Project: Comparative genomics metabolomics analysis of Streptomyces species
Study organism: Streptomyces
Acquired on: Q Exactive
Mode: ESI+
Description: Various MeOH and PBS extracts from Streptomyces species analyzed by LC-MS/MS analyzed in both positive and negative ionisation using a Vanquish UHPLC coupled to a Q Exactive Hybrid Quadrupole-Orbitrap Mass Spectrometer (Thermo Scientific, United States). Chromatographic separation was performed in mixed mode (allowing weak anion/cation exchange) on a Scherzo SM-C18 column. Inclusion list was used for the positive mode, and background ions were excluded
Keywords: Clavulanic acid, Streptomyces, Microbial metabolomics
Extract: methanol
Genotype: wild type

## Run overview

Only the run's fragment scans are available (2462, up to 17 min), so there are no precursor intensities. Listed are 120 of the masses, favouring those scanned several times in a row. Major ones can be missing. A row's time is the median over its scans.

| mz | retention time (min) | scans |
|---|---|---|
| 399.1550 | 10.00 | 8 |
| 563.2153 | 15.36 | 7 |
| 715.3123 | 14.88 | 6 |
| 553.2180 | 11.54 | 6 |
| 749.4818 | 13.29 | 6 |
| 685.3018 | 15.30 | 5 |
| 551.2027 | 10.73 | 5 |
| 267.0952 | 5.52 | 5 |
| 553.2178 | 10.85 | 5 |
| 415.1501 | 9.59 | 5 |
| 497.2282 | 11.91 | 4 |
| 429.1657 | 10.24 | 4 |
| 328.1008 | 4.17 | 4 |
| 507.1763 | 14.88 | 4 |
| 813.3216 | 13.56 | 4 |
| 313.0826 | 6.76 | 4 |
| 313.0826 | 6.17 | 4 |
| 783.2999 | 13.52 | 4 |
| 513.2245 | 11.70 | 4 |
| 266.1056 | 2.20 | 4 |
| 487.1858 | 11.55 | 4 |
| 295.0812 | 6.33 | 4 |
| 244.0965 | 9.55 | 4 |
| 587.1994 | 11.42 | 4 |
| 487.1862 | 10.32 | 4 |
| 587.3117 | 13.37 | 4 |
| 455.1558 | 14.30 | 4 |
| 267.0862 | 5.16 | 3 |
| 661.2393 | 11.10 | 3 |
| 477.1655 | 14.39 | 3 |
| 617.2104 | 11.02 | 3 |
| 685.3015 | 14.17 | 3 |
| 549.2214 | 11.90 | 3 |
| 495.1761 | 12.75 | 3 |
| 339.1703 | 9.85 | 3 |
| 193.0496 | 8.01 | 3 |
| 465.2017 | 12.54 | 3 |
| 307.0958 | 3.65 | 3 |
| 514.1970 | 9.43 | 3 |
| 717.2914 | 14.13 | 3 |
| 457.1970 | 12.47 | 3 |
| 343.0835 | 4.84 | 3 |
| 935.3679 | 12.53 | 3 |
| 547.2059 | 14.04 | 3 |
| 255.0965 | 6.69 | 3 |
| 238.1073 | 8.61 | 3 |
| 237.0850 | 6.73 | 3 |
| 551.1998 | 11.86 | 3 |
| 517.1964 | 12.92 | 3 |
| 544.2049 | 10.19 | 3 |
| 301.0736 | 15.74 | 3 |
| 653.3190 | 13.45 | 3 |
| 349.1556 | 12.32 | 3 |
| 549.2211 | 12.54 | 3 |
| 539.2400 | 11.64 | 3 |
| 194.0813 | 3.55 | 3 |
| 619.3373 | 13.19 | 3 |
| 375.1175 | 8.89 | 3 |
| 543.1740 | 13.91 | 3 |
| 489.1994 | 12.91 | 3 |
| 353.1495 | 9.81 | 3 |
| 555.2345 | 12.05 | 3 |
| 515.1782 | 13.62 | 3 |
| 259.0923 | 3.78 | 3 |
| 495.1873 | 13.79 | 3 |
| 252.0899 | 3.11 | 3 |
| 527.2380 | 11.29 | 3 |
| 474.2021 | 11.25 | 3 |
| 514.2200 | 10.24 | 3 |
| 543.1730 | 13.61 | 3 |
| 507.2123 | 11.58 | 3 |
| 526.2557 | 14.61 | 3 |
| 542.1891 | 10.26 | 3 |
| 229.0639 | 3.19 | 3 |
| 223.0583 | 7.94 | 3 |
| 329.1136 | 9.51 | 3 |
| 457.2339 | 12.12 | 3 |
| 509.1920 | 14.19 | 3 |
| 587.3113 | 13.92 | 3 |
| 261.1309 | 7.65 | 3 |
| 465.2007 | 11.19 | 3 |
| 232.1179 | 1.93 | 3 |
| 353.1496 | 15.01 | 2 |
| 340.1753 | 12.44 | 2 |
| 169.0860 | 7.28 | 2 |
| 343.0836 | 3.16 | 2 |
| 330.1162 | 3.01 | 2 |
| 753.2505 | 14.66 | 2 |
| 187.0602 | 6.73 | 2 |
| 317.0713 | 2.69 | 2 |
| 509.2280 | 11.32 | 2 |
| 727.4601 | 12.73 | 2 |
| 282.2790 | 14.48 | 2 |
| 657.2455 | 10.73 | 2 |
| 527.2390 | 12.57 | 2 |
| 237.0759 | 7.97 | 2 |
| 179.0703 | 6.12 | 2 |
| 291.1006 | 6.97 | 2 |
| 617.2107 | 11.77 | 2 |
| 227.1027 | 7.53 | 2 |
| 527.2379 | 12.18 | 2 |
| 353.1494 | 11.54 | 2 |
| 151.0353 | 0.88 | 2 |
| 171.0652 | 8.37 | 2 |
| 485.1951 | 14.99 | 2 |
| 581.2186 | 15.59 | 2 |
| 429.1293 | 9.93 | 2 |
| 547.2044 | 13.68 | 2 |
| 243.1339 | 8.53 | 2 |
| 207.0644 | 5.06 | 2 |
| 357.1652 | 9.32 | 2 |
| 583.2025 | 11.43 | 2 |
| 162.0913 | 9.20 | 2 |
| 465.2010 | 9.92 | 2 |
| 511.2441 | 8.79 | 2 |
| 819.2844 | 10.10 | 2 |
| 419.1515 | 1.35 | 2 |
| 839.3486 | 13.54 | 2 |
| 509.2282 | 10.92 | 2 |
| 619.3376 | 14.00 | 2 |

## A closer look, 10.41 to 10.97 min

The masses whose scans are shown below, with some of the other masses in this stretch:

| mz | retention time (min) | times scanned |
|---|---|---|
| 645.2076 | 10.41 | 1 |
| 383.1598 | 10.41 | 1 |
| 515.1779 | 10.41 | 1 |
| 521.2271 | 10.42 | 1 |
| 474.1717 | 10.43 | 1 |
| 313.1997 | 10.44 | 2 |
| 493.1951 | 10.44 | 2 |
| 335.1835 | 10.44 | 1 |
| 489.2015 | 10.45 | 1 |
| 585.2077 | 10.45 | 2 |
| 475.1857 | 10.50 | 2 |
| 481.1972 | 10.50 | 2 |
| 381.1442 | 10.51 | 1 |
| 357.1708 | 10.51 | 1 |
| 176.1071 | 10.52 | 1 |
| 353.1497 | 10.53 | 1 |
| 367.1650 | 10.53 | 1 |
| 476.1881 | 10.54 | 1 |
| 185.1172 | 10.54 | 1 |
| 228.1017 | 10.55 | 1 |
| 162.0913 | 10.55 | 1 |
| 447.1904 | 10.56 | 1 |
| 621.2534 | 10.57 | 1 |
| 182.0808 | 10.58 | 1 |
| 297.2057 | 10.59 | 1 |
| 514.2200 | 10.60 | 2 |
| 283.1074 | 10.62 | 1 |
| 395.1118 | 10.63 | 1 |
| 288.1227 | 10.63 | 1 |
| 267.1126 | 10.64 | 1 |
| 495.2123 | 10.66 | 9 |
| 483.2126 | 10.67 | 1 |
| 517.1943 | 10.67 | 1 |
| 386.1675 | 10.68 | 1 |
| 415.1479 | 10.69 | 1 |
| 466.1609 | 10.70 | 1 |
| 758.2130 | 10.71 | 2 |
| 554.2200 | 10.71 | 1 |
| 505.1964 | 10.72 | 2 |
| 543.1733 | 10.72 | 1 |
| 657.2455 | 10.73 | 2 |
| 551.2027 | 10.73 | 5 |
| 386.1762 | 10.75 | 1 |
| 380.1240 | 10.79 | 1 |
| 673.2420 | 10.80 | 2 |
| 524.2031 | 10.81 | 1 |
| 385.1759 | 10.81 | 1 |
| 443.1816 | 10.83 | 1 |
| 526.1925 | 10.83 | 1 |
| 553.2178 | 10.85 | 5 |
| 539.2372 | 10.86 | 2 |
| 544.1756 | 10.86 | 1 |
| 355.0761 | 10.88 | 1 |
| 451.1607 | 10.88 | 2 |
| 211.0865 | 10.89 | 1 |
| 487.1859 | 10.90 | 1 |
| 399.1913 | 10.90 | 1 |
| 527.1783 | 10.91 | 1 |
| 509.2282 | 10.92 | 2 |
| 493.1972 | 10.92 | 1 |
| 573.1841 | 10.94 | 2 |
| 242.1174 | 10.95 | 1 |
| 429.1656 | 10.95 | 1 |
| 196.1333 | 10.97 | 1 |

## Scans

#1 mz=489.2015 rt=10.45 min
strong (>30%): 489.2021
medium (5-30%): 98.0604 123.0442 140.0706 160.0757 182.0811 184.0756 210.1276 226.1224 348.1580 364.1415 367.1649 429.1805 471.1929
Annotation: Mass differences fit H2O to 471.1929, C2H4O2 to 429.1805. Small ions: 160.0757 C10H10NO+, 140.0706 C7H10NO2+, 123.0442 C7H7O2+, 98.0604 C5H8NO+. Candidate ion formulas, none certain: C20H33N4O8S+ 0.28. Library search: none.

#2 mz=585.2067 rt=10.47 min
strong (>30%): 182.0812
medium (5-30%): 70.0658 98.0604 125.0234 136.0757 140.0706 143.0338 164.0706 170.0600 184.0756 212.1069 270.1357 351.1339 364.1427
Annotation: Small ions: 140.0706 C7H10NO2+, 136.0757 C8H10NO+, 125.0234 C6H5O3+, 98.0604 C5H8NO+, 70.0658 C4H8N+. No confident formula. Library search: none.

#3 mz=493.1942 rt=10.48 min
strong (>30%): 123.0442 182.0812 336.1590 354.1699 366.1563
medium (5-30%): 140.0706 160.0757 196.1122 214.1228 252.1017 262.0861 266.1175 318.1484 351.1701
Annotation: Small ions: 160.0757 C10H10NO+, 140.0706 C7H10NO2+, 123.0442 C7H7O2+. No confident formula. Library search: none.

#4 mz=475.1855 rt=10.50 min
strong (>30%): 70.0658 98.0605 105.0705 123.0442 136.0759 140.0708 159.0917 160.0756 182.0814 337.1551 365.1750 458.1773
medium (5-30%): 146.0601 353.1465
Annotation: Small ions: 160.0756 C10H10NO+, 159.0917 C10H11N2+, 140.0708 C7H10NO2+, 136.0759 C8H10NO+, 123.0442 C7H7O2+, 105.0705 C8H9+, 98.0605 C5H8NO+. Often a marker: 159.0917 (tryptophan immonium), 136.0759 (tyrosine immonium); isomers are possible. No confident formula. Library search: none.

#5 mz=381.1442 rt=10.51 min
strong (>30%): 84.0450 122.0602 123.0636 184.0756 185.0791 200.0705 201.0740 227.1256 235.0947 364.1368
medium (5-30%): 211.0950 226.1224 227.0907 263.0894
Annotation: Small ions: 122.0602 C7H8NO+, 84.0450 C4H6NO+. Often a marker: 84.0450 (glutamate or glutamine fragment); isomers are possible. No confident formula. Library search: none.

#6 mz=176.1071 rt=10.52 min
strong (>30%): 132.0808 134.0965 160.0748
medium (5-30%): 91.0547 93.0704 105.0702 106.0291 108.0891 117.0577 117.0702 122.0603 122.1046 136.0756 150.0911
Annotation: Ion formula C11H14NO+; adduct and structure open. Estimated probability 1.00.
Fragment ions: 91.0547 C7H7+; 93.0704 C7H9+; 105.0702 C8H9+; 106.0291 C6H4NO+; 117.0577 C8H7N+•; 117.0702 C9H9+; 122.0603 C7H8NO+; 132.0808 C9H10N+; 134.0965 C9H12N+; 136.0756 C8H10NO+; 150.0911 C9H12NO+

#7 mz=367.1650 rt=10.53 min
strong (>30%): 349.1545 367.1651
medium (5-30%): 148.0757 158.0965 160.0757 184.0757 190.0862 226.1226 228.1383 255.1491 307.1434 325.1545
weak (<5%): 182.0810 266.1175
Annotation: Level 4: C21H23N2O4+.
Fragment ions: 148.0757 C9H10NO+; 158.0965 C11H12N+; 160.0757 C10H10NO+; 182.0810 C9H12NO3+; 184.0757 C12H10NO+; 190.0862 C11H12NO2+; 226.1226 C15H16NO+; 228.1383 C15H18NO+; 255.1491 C16H19N2O+; 266.1175 C17H16NO2+; 325.1545 C19H21N2O3+; 349.1545 C21H21N2O3+; 367.1651 precursor

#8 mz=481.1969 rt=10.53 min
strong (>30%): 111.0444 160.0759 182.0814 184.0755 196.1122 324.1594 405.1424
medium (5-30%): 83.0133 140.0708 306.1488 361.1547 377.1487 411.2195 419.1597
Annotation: Small ions: 140.0708 C7H10NO2+, 111.0444 C6H7O2+, 83.0133 C4H3O2+. No confident formula. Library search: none.

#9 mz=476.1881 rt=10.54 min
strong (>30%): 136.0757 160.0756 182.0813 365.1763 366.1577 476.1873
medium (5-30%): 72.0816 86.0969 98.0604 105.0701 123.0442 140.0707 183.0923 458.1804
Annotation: Small ions: 140.0707 C7H10NO2+, 136.0757 C8H10NO+, 123.0442 C7H7O2+, 105.0701 C8H9+, 98.0604 C5H8NO+, 86.0969 C5H12N+. Often a marker: 136.0757 (tyrosine immonium), 86.0969 (leucine or isoleucine immonium); isomers are possible. No confident formula. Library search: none.

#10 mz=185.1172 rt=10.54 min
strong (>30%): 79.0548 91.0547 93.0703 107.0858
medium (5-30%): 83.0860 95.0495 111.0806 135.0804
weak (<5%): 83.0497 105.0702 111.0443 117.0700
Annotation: Ion formula C10H17O3+; adduct and structure open. Estimated probability 0.99.
Fragment ions: 79.0548 C6H7+; 83.0497 C5H7O+; 83.0860 C6H11+; 91.0547 C7H7+; 93.0703 C7H9+; 95.0495 C6H7O+; 107.0858 C8H11+; 111.0806 C7H11O+; 117.0700 C9H9+; 135.0804 C9H11O+

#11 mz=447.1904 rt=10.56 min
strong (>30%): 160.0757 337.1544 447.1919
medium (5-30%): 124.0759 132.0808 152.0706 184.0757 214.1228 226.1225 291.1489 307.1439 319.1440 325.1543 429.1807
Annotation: Mass differences fit H2O to 429.1807. Small ions: 160.0757 C10H10NO+, 152.0706 C8H10NO2+, 132.0808 C9H10N+, 124.0759 C7H10NO+. Candidate ion formulas, none certain: C18H31N4O7S+ 0.26. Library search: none.

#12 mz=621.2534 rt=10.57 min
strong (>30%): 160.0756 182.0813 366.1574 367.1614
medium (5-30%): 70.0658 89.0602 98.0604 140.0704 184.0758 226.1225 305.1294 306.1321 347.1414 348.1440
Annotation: Small ions: 160.0756 C10H10NO+, 98.0604 C5H8NO+, 89.0602 C4H9O2+. No confident formula. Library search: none.

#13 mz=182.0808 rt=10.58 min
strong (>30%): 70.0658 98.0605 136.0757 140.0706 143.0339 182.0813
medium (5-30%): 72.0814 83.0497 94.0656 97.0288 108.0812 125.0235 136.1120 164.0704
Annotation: Ion formula C9H12NO3+; adduct and structure open. Estimated probability 0.99.
Fragment ions: 70.0658 C4H8N+; 83.0497 C5H7O+; 94.0656 C6H8N+; 97.0288 C5H5O2+; 98.0605 C5H8NO+; 108.0812 C7H10N+; 125.0235 C6H5O3+; 136.0757 C8H10NO+; 140.0706 C7H10NO2+; 164.0704 C9H10NO2+; 182.0813 precursor

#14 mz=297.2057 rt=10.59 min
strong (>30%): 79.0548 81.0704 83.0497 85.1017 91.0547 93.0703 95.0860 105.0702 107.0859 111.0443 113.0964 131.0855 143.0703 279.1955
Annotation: Ion formula C17H29O4+; adduct and structure open. Estimated probability 0.98.
Fragment ions: 79.0548 C6H7+; 81.0704 C6H9+; 83.0497 C5H7O+; 85.1017 C6H13+; 91.0547 C7H7+; 93.0703 C7H9+; 95.0860 C7H11+; 105.0702 C8H9+; 107.0859 C8H11+; 111.0443 C6H7O2+; 113.0964 C7H13O+; 131.0855 C10H11+; 143.0703 C7H11O3+; 279.1955 C17H27O3+

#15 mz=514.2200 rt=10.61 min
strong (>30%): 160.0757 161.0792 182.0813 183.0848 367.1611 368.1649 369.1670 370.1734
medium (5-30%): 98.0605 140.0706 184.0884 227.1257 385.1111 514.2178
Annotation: Small ions: 160.0757 C10H10NO+, 140.0706 C7H10NO2+, 98.0605 C5H8NO+. No confident formula. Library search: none.

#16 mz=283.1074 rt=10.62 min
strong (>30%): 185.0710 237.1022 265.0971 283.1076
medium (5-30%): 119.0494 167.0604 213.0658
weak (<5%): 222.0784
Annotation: C16H15N2O3+; most likely C16H14N2O3 as [M+H]+. No structure assigned. Estimated probability 0.98. Class: Harmala alkaloids.
Fragment ions: 119.0494 C8H7O+; 167.0604 C11H7N2+; 185.0710 C11H9N2O+; 213.0658 C12H9N2O2+; 237.1022 C15H13N2O+; 265.0971 C16H13N2O2+; 283.1076 precursor

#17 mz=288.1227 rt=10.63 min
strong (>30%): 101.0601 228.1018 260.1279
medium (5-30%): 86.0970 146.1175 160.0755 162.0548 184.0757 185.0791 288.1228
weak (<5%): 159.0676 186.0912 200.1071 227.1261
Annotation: Ion formula C16H18NO4+; adduct and structure open. Estimated probability 0.99.
Fragment ions: 86.0970 C5H12N+; 101.0601 C5H9O2+; 160.0755 C10H10NO+; 162.0548 C9H8NO2+; 184.0757 C12H10NO+; 186.0912 C12H12NO+; 228.1018 C14H14NO2+; 260.1279 C15H18NO3+; 288.1228 precursor

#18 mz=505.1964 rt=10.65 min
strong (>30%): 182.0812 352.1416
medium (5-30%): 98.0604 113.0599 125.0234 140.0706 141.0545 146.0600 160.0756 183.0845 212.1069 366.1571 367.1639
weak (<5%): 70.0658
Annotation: Small ions: 160.0756 C10H10NO+, 146.0600 C9H8NO+, 141.0545 C7H9O3+, 140.0706 C7H10NO2+, 125.0234 C6H5O3+, 113.0599 C6H9O2+, 98.0604 C5H8NO+. Candidate ion formulas, none certain: C28H29N2O7+ 0.20. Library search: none.

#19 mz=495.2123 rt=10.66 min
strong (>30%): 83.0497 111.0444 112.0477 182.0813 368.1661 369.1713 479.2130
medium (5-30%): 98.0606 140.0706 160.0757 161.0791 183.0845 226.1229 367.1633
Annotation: Ion formula C27H31N2O7+; adduct and structure open. This scan alone may not settle the call. Estimated probability 0.92.
Fragment ions: 83.0497 C5H7O+; 98.0606 C5H8NO+; 111.0444 C6H7O2+; 140.0706 C7H10NO2+; 160.0757 C10H10NO+; 182.0813 C9H12NO3+; 226.1229 C15H16NO+; 367.1633 C18H25NO7+•; 368.1661 C25H22NO2+; 369.1713 C22H25O5+

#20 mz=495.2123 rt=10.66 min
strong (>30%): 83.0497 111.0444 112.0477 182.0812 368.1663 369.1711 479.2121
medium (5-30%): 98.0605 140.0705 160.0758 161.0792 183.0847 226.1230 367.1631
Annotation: Ion formula C27H31N2O7+; adduct and structure open. This scan alone may not settle the call. Estimated probability 0.92.
Fragment ions: 83.0497 C5H7O+; 98.0605 C5H8NO+; 111.0444 C6H7O2+; 140.0705 C7H10NO2+; 160.0758 C10H10NO+; 182.0812 C9H12NO3+; 226.1230 C15H16NO+; 367.1631 C18H25NO7+•; 368.1663 C25H22NO2+; 369.1711 C22H25O5+

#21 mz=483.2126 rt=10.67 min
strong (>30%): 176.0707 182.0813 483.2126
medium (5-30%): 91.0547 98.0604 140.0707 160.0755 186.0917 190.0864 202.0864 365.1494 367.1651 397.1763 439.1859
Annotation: Small ions: 140.0707 C7H10NO2+, 98.0604 C5H8NO+, 91.0547 C7H7+. No confident formula. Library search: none.

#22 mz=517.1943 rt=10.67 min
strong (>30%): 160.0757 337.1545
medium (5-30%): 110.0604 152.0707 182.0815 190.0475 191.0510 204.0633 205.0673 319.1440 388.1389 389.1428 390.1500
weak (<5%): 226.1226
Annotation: Tentative composition C27H30N2NaO7+. This ion alone may not settle the call. Estimated probability 0.51.
Fragment ions: 110.0604 C6H8NO+; 152.0707 C8H10NO2+; 160.0757 C10H10NO+; 182.0815 C9H12NO3+; 190.0475 C8H9NNaO3+; 204.0633 C9H11NNaO3+; 226.1226 C15H16NO+; 319.1440 C20H19N2O2+; 337.1545 C20H21N2O3+; 388.1389 C20H22NO7+

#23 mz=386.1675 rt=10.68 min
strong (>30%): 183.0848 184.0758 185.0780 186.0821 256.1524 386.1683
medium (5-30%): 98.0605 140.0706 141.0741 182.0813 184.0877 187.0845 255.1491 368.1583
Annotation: Mass differences fit H2O to 368.1583. Small ions: 140.0706 C7H10NO2+, 98.0605 C5H8NO+. No confident formula. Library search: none.

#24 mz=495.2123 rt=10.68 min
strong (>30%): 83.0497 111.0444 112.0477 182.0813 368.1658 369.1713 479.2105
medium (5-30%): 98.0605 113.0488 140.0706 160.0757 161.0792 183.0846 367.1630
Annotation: Ion formula C27H31N2O7+; adduct and structure open. This scan alone may not settle the call. Estimated probability 0.92.
Fragment ions: 83.0497 C5H7O+; 98.0605 C5H8NO+; 111.0444 C6H7O2+; 140.0706 C7H10NO2+; 160.0757 C10H10NO+; 182.0813 C9H12NO3+; 367.1630 C18H25NO7+•; 368.1658 C25H22NO2+; 369.1713 C22H25O5+

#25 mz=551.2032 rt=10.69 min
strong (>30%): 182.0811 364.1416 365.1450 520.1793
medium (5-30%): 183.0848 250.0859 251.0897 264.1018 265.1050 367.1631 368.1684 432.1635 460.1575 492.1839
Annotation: No confident formula. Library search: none.

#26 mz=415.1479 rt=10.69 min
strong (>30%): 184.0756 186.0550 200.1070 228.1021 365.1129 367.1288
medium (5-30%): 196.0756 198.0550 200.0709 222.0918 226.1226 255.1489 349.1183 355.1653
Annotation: Formula C22H23FN2O3S ([M+H]+), rings plus double bonds: 12. No structure assigned.
Fragment ions: 184.0756 C12H10NO+; 186.0550 C11H8NO2+; 196.0756 C13H10NO+; 198.0550 C12H8NO2+; 200.0709 C12H10NO2+; 200.1070 C13H14NO+; 222.0918 C15H12NO+; 226.1226 C15H16NO+; 228.1021 C14H14NO2+; 255.1489 C16H19N2O+; 349.1183 C21H18FN2S+; 365.1129 C21H18FN2OS+; 367.1288 C21H20FN2OS+

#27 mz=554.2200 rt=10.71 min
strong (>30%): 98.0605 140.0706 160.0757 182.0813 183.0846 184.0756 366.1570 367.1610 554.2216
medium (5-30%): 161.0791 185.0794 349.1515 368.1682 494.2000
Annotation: Mass differences fit C2H4O2 to 494.2000. Small ions: 160.0757 C10H10NO+, 140.0706 C7H10NO2+, 98.0605 C5H8NO+. No confident formula. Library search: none.

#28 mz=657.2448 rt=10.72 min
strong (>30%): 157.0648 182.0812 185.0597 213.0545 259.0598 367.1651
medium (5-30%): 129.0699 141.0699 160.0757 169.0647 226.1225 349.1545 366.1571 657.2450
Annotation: Small ions: 160.0757 C10H10NO+, 157.0648 C11H9O+, 141.0699 C11H9+, 129.0699 C10H9+. No confident formula. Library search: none.

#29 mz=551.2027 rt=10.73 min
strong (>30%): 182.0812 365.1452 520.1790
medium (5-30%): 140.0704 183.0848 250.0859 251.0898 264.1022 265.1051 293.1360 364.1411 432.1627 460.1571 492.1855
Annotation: No confident formula. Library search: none.

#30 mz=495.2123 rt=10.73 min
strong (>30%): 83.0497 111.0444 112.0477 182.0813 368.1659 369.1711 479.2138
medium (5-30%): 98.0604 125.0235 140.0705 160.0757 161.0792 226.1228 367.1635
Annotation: Ion formula C27H31N2O7+; adduct and structure open. This scan alone may not settle the call. Estimated probability 0.97.
Fragment ions: 83.0497 C5H7O+; 98.0604 C5H8NO+; 111.0444 C6H7O2+; 125.0235 C6H5O3+; 140.0705 C7H10NO2+; 160.0757 C10H10NO+; 182.0813 C9H12NO3+; 226.1228 C15H16NO+; 367.1635 C18H25NO7+•; 368.1659 C25H22NO2+; 369.1711 C22H25O5+

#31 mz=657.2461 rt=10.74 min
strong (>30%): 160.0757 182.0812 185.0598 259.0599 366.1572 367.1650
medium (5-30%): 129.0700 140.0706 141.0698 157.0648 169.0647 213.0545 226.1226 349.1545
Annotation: Small ions: 160.0757 C10H10NO+, 157.0648 C11H9O+, 141.0698 C11H9+, 140.0706 C7H10NO2+, 129.0700 C10H9+. No confident formula. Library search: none.

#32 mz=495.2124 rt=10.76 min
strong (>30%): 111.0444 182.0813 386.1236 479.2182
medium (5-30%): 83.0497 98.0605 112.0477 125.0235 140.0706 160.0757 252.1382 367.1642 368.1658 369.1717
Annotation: Ion formula C27H31N2O7+; adduct and structure open. This scan alone may not settle the call. Estimated probability 0.95.
Fragment ions: 83.0497 C5H7O+; 98.0605 C5H8NO+; 111.0444 C6H7O2+; 125.0235 C6H5O3+; 140.0706 C7H10NO2+; 160.0757 C10H10NO+; 182.0813 C9H12NO3+; 252.1382 C17H18NO+; 367.1642 C18H25NO7+•; 368.1658 C25H22NO2+; 386.1236 C20H20NO7+

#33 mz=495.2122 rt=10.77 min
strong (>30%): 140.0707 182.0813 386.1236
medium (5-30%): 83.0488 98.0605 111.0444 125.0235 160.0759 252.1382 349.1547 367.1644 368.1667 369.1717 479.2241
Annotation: Ion formula C27H31N2O7+; adduct and structure open. This scan alone may not settle the call. Estimated probability 0.96.
Fragment ions: 83.0488 C5H7O+; 98.0605 C5H8NO+; 111.0444 C6H7O2+; 125.0235 C6H5O3+; 140.0707 C7H10NO2+; 160.0759 C10H10NO+; 182.0813 C9H12NO3+; 252.1382 C17H18NO+; 349.1547 C21H21N2O3+; 367.1644 C18H25NO7+•; 386.1236 C20H20NO7+

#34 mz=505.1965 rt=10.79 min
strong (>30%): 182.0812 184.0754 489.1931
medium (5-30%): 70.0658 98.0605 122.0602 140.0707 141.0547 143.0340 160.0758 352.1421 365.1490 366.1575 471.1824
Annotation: Small ions: 143.0340 C6H7O4+, 141.0547 C7H9O3+, 140.0707 C7H10NO2+, 122.0602 C7H8NO+, 98.0605 C5H8NO+. No confident formula. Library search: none.

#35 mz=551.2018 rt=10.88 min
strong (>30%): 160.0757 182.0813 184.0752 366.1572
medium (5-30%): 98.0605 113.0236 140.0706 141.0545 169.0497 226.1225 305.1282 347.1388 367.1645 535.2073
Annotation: Small ions: 169.0497 C8H9O4+, 160.0757 C10H10NO+, 141.0545 C7H9O3+, 140.0706 C7H10NO2+, 113.0236 C5H5O3+, 98.0605 C5H8NO+. No confident formula. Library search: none.

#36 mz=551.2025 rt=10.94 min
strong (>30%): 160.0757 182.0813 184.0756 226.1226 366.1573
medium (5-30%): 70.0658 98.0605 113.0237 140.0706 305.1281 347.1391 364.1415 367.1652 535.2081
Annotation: Candidate ion formulas, none certain: C29H31N2O9+ 0.51. The first would be C29H30N2O9 as [M+H]+. If C29H31N2O9+: fragment formulas: 367.1652 C21H23N2O4+, 347.1391 C21H19N2O3+, 305.1281 C19H17N2O2+, 226.1226 C15H16NO+, 184.0756 C12H10NO+, 182.0813 C9H12NO3+, 160.0757 C10H10NO+, 140.0706 C7H10NO2+, 113.0237 C5H5O3+, 98.0605 C5H8NO+, 70.0658 C4H8N+. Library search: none.

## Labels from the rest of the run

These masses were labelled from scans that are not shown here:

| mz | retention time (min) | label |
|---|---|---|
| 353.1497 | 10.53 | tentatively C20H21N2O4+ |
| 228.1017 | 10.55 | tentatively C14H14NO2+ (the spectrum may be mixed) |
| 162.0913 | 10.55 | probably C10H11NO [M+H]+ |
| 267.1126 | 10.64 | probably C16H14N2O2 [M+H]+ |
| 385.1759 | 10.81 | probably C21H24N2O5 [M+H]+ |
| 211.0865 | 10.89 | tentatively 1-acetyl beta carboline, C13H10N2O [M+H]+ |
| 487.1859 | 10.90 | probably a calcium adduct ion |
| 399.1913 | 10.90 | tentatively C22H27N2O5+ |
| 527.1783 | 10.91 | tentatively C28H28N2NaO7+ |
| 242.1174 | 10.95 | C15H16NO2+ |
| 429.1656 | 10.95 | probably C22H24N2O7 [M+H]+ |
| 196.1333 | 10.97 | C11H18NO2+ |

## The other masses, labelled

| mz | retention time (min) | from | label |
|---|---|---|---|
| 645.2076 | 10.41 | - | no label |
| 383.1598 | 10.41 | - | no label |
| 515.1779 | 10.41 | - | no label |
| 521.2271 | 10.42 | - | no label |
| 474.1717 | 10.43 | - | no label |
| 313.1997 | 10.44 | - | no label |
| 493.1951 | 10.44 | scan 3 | no label |
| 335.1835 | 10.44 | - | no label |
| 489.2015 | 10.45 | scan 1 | no label |
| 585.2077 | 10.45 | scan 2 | no label |
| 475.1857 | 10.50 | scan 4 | no label |
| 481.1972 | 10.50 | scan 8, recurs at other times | no label (perhaps background, or a peak's tail) |
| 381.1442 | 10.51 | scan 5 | no label |
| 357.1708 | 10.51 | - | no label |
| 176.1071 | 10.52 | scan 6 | C11H14NO+ |
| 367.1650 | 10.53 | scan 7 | C21H23N2O4+ |
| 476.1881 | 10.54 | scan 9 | no label |
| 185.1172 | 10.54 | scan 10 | C10H17O3+ |
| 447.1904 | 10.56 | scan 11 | no label |
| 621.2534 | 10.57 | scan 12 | no label |
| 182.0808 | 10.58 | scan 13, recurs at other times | C9H12NO3+ (perhaps background, or a peak's tail) |
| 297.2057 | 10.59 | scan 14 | C17H29O4+ |
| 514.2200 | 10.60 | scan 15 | no label |
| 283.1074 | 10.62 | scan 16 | probably C16H14N2O3 [M+H]+ |
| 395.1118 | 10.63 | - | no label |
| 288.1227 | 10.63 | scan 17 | C16H18NO4+ |
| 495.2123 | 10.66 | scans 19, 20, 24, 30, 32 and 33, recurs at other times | probably C27H31N2O7+ (perhaps background, or a peak's tail) |
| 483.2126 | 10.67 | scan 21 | no label |
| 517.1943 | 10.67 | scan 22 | tentatively C27H30N2NaO7+ |
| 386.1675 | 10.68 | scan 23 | no label |
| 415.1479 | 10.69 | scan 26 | probably C22H23FN2O3S [M+H]+ |
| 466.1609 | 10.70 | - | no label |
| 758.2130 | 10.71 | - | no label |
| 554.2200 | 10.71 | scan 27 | no label |
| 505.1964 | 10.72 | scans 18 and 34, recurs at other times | no label (perhaps background, or a peak's tail) |
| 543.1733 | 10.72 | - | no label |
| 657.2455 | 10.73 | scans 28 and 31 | no label |
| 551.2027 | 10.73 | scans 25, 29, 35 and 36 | no label |
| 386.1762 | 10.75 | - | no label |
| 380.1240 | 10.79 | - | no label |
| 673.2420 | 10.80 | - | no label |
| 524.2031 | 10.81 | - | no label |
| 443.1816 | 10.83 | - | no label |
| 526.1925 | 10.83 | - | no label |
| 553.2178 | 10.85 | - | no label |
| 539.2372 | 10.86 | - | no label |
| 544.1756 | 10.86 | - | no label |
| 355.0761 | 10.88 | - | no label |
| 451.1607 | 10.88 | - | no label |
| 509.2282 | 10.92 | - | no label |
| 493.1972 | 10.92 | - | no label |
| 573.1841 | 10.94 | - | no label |